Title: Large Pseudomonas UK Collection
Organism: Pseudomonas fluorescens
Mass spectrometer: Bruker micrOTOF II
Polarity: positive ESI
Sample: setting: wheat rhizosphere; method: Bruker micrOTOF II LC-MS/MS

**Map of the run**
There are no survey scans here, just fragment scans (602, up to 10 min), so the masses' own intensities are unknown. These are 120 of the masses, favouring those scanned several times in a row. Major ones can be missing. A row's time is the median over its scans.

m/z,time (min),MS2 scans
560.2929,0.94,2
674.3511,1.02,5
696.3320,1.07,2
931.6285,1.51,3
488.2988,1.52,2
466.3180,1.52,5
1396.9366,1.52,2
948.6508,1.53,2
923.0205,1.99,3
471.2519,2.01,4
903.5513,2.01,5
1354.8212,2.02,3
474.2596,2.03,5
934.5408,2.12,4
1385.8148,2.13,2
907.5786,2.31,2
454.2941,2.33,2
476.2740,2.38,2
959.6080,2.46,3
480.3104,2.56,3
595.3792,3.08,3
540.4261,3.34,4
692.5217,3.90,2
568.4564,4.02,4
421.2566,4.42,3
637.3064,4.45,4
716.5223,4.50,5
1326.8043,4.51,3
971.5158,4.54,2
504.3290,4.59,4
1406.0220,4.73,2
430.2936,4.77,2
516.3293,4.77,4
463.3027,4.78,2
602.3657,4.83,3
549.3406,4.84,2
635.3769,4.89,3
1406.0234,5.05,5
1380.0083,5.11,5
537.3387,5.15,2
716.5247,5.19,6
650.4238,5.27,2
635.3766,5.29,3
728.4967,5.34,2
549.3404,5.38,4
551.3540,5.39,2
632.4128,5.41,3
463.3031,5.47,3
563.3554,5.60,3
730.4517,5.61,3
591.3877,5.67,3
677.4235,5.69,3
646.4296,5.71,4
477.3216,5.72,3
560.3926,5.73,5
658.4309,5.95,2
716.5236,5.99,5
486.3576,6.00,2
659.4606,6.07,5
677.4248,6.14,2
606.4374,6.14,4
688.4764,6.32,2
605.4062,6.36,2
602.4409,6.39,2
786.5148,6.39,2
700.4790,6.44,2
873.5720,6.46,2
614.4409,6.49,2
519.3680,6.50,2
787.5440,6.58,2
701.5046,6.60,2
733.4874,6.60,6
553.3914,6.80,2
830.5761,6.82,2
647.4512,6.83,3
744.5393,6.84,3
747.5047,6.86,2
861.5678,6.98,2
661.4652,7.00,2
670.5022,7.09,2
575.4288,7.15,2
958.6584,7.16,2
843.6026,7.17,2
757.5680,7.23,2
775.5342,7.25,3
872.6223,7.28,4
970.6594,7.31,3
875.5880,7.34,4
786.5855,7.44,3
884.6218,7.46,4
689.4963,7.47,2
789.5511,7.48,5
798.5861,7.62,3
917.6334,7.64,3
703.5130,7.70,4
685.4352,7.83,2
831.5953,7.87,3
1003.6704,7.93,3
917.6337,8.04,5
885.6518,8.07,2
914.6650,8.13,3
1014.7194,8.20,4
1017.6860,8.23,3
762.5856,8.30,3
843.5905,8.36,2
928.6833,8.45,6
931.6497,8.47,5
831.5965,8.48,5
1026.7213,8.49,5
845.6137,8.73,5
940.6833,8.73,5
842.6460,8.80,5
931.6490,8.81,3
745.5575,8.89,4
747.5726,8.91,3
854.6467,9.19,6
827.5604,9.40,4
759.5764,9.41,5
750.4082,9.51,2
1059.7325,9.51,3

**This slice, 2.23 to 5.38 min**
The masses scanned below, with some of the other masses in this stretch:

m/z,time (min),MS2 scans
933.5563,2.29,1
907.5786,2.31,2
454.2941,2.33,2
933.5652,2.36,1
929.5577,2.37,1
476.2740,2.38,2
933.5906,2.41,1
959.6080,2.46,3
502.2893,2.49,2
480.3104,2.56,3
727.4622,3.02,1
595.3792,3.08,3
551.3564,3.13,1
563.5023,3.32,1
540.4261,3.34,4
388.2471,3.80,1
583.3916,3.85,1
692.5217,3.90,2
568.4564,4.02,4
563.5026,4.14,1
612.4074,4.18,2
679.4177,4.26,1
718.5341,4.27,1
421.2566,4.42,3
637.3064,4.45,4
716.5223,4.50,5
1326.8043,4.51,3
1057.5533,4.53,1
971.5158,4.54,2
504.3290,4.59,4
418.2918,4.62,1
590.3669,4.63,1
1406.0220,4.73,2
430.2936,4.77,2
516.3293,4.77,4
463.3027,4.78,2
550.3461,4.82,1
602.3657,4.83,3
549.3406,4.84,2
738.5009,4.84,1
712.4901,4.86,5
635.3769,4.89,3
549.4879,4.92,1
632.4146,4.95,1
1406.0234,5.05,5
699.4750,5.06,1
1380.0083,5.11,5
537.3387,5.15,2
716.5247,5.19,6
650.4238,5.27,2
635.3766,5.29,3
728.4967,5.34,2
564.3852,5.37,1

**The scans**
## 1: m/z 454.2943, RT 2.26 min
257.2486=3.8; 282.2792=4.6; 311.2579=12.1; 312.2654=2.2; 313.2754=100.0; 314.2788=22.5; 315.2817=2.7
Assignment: The ion is C21H45NO7P+.

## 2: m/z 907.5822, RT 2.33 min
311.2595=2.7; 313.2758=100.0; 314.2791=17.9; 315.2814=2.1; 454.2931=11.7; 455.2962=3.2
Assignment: Tentative composition C42H89N2O14P2+. Confidence 0.73.
Assigned peaks:
- 454.2931 C21H45NO7P+

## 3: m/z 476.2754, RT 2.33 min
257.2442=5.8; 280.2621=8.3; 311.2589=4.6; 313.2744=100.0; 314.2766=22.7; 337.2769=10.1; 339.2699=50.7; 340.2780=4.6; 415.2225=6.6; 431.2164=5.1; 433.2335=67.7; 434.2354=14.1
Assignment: Likely the lipid LPE 16:0 (C21H44NO7P, [M+Na]+). Confidence 0.71.
Assigned peaks:
- 433.2335 C19H39NaO7P+ (loss of C2H5N)
- 431.2164 C19H37NaO7P+ (loss of C2H7N)
- 415.2225 C19H37NaO6P+ (loss of C2H7NO)
- 313.2744 C19H37O3+
- 311.2589 C19H35O3+
- 280.2621 C16H35NNaO+

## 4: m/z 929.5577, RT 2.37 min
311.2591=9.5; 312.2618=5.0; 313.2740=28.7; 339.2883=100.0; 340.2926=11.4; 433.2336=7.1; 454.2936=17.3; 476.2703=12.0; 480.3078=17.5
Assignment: Appears at about the same time as scan 3, and the two masses fit one molecule, C21H44NO7P, as [M+Na]+ there and [2M+Na]+ here. Likely the lipid LPE 16:0 (C21H44NO7P, [2M+Na]+). Another ion of the same compound would help confirm this. Confidence 0.75.

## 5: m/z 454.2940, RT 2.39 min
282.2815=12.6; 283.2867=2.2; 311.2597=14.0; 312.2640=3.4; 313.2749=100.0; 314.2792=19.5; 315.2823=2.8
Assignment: The ion is C21H45NO7P+. Confidence 1.00.
Assigned peaks:
- 313.2749 C19H37O3+

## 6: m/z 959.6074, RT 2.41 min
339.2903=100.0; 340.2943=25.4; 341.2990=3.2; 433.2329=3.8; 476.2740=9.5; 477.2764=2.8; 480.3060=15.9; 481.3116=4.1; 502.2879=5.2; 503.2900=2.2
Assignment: Tentative composition C46H93N2O14P2+. Confidence 0.84. Likely class: Glycerophospholipids.
Assigned peaks:
- 339.2903 C21H39O3+

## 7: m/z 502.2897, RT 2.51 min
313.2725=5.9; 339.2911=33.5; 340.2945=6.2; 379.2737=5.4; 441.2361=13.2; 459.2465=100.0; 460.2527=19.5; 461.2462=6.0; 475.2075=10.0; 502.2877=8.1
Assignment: C23H46NNaO7P+; most likely C23H46NO7P as [M+Na]+. No structure assigned. Confidence 0.98. Likely class: Glycerophospholipids.
Assigned peaks:
- 502.2877 C23H46NNaO7P+ precursor
- 459.2465 C21H41NaO7P+ (loss of C2H5N)
- 441.2361 C21H39NaO6P+ (loss of C2H7NO)
- 313.2725 C19H37O3+

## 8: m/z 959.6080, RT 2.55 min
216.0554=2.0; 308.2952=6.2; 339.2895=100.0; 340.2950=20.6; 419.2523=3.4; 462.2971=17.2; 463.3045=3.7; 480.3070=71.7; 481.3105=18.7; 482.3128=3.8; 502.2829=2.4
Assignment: Comes out with scan 7, and together they fit one molecule, C23H46NO7P, as [M+Na]+ there and [2M+H]+ here. That would make the ion C46H93N2O14P2+.
Assigned peaks:
- 462.2971 C23H45NO6P+
- 339.2895 C21H39O3+
- 308.2952 C20H38NO+

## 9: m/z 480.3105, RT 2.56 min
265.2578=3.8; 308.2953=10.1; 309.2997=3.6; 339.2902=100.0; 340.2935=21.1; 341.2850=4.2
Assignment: C23H47NO7P+; most likely C23H46NO7P as [M+H]+. No structure assigned. Confidence 0.96.
Assigned peaks:
- 339.2902 C21H39O3+
- 308.2953 C20H38NO+

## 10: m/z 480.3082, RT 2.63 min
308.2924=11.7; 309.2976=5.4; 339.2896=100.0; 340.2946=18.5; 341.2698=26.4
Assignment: The ion is C23H47NO7P+. Confidence 0.99.
Assigned peaks:
- 341.2698 C20H37O4+
- 339.2896 C21H39O3+

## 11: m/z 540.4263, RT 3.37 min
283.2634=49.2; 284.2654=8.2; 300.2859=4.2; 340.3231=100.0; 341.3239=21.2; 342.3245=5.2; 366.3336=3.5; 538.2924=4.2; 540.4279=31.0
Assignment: The ion is C31H58NO6+.

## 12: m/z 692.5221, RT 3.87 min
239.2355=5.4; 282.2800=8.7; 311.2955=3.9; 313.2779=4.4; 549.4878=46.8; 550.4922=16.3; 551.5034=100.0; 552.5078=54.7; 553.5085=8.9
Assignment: The ion is C37H75NO8P+. Confidence 1.00.
Assigned peaks:
- 551.5034 C35H67O4+
- 549.4878 C35H65O4+
- 282.2800 C18H36NO+

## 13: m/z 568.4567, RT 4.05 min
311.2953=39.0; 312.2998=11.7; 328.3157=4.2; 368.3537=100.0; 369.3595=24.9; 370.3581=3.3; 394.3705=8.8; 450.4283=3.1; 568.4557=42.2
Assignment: C33H62NO6+; most likely C33H61NO6 as [M+H]+. No structure assigned. Confidence 0.84.
Assigned peaks:
- 568.4557 C33H62NO6+ precursor
- 368.3537 C23H46NO2+
- 311.2953 C20H39O2+
Chance of each structure for C33H61NO6 [M+H]+:
- CCCCCCCCCCCCCCCCCC(=O)OCCN1C(C)(C)CC(OC(=O)CCC(=O)O)CC1(C)C (in silico), p=0.21
- something else, p=0.79

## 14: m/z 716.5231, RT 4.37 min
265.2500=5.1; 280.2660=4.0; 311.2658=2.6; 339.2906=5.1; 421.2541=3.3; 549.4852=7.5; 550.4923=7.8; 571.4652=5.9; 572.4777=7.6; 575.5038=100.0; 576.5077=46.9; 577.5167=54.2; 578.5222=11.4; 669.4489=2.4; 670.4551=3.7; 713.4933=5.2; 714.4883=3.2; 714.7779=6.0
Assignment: The ion is C39H75NO8P+. Confidence 1.00. Likely class: Glycerophospholipids.
Assigned peaks:
- 577.5167 C37H69O4+
- 575.5038 C37H67O4+
- 339.2906 C21H39O3+

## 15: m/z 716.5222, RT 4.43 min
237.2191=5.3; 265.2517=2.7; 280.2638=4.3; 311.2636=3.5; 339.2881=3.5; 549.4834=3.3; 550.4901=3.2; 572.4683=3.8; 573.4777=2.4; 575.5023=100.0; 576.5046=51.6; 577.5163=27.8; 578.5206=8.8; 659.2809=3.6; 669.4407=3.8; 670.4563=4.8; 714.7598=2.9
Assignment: The ion is C39H75NO8P+. Confidence 1.00.
Assigned peaks:
- 575.5023 C37H67O4+
- 280.2638 C18H34NO+

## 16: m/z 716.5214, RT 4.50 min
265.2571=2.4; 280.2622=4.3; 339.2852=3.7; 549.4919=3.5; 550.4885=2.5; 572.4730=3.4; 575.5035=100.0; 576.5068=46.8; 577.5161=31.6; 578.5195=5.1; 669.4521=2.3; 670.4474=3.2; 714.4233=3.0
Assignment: The ion is C39H75NO8P+. Confidence 1.00.
Assigned peaks:
- 575.5035 C37H67O4+

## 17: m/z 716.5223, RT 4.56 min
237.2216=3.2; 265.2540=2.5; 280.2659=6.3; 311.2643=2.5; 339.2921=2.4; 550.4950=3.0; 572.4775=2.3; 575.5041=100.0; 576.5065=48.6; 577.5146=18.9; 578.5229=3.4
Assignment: The ion is C39H75NO8P+. Confidence 1.00. Likely class: Glycerophospholipids.
Assigned peaks:
- 575.5041 C37H67O4+

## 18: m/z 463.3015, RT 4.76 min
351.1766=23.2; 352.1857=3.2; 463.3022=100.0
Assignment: C25H44NaO6+; most likely C25H44O6 as [M+Na]+. No structure assigned. This scan alone may not settle the call. Confidence 0.89.
Assigned peaks:
- 463.3022 C25H44NaO6+ precursor
- 351.1766 C17H28NaO6+

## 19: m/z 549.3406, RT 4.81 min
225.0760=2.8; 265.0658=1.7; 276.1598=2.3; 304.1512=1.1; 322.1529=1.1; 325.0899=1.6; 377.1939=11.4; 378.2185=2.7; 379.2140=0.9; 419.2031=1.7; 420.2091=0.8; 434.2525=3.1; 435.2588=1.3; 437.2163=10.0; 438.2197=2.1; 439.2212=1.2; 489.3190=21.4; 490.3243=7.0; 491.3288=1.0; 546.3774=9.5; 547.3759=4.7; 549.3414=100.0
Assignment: Tentative composition C29H50NaO8+. Confidence 0.51.
Assigned peaks:
- 549.3414 C29H50NaO8+ precursor
- 489.3190 C27H46NaO6+ (loss of C2H4O2)
- 437.2163 C21H34NaO8+
- 419.2031 C21H32NaO7+
- 377.1939 C19H30NaO6+
- 325.0899 C13H18NaO8+
- 225.0760 C11H13O5+

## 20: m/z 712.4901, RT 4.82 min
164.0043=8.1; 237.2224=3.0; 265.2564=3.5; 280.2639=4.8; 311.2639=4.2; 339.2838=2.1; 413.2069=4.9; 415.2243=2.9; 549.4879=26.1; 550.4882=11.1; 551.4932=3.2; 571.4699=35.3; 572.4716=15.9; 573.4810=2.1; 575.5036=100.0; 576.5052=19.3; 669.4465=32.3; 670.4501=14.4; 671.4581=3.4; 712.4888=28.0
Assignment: C37H72NNaO8P+; most likely C37H72NO8P as [M+Na]+. No structure assigned. Confidence 0.91.
Assigned peaks:
- 712.4888 C37H72NNaO8P+ precursor
- 669.4465 C35H67NaO8P+ (loss of C2H5N)
- 571.4699 C35H64NaO4+
- 549.4879 C35H65O4+
- 413.2069 C19H35NaO6P+
- 280.2639 C18H34NO+

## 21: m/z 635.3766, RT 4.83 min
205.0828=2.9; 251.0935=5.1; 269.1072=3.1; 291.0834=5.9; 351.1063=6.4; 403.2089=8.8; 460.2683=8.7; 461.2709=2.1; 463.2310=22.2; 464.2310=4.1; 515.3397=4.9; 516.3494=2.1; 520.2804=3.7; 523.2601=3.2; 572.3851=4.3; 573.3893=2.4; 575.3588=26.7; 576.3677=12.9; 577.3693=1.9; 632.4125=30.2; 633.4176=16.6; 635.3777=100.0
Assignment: C33H56NaO10+; most likely C33H56O10 as [M+Na]+. No structure assigned. Confidence 0.81.
Assigned peaks:
- 635.3777 C33H56NaO10+ precursor
- 576.3677 C33H52O8+•
- 575.3588 C33H51O8+
- 463.2310 C23H36NaO8+
- 460.2683 C23H40O9+•
- 403.2089 C21H32NaO6+
- 351.1063 C15H20NaO8+
- 291.0834 C13H16NaO6+
- 205.0828 C10H14NaO3+

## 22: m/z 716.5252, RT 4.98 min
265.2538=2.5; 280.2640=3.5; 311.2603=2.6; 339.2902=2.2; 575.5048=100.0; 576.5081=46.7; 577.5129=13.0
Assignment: The ion is C39H75NO8P+. Confidence 1.00.
Assigned peaks:
- 575.5048 C37H67O4+

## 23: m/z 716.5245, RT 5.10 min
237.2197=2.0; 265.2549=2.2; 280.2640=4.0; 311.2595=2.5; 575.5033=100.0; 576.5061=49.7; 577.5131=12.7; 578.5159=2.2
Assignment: The ion is C39H75NO8P+. Confidence 1.00.
Assigned peaks:
- 575.5033 C37H67O4+
- 280.2640 C18H34NO+

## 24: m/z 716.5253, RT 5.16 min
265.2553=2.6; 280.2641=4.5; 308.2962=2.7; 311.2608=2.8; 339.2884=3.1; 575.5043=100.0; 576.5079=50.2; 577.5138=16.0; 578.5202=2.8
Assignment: The ion is C39H75NO8P+. Confidence 1.00.
Assigned peaks:
- 575.5043 C37H67O4+
- 280.2641 C18H34NO+

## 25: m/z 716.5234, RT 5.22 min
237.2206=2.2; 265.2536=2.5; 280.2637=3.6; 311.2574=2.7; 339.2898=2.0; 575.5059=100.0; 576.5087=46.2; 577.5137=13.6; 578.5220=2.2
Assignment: The ion is C39H75NO8P+. Confidence 1.00.
Assigned peaks:
- 575.5059 C37H67O4+

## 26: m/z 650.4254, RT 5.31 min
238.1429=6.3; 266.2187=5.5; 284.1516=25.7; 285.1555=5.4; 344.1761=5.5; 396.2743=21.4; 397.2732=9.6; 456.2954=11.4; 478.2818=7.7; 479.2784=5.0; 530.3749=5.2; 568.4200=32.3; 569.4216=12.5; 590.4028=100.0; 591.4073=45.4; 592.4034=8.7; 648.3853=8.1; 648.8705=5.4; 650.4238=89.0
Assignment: C34H61NNaO9+; most likely C34H61NO9 as [M+Na]+. No structure assigned. Confidence 0.87.
Assigned peaks:
- 650.4238 C34H61NNaO9+ precursor
- 590.4028 C32H57NNaO7+ (loss of C2H4O2)
- 456.2954 C24H42NO7+
- 396.2743 C22H38NO5+
- 238.1429 C13H20NO3+

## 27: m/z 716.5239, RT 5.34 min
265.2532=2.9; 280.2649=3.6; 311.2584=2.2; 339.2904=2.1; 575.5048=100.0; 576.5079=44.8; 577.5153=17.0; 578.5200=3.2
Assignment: The ion is C39H75NO8P+. Confidence 1.00.
Assigned peaks:
- 575.5048 C37H67O4+

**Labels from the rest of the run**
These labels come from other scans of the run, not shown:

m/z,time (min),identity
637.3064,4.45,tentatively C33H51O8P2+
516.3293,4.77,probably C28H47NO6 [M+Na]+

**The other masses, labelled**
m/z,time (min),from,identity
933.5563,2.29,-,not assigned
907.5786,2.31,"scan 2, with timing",probably [2M+H]+ of the molecule that gives 476.2740 (likely LPE 16:0)
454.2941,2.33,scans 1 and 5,probably C21H45NO7P+
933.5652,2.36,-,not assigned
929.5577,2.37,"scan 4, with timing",probably [2M+Na]+ of the molecule that gives 476.2740 (likely LPE 16:0)
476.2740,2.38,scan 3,"likely LPE 16:0, C21H44NO7P [M+Na]+"
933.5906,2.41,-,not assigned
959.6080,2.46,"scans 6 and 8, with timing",probably [2M+H]+ of the molecule that gives 502.2893 (C23H46NO7P)
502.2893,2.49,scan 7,probably C23H46NO7P [M+Na]+
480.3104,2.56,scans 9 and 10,probably C23H46NO7P [M+H]+
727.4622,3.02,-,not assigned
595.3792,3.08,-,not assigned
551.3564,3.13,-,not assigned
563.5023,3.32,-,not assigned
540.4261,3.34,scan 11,probably C31H58NO6+
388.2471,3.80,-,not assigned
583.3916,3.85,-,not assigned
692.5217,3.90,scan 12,C37H75NO8P+
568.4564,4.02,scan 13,probably C33H61NO6 [M+H]+
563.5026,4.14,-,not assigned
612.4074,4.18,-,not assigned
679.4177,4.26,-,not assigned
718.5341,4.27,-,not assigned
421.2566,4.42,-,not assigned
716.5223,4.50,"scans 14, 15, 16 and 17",C39H75NO8P+
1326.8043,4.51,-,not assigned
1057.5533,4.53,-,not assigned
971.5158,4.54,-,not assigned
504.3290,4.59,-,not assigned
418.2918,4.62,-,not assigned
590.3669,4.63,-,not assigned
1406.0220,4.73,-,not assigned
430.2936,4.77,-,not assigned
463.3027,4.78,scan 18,probably C25H44O6 [M+Na]+
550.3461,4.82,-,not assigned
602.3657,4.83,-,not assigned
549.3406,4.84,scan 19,tentatively C29H50NaO8+
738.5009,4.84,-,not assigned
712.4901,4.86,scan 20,probably C37H72NO8P [M+Na]+
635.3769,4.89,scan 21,probably C33H56O10 [M+Na]+
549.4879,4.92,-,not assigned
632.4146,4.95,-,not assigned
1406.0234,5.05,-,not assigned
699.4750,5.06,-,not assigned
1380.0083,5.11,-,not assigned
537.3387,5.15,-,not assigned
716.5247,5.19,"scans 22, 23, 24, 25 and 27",C39H75NO8P+
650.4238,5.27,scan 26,probably C34H61NO9 [M+Na]+
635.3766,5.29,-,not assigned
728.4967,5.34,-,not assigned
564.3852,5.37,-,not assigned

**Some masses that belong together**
- At 2.38 min, 3 masses probably come from one molecule, likely LPE 16:0 (C21H44NO7P): 476.2740 [M+Na]+, 907.5786 [2M+H]+ and 929.5577 [2M+Na]+.
- At 2.49 min, 2 masses probably come from one molecule, C23H46NO7P: 502.2893 [M+Na]+ and 959.6080 [2M+H]+.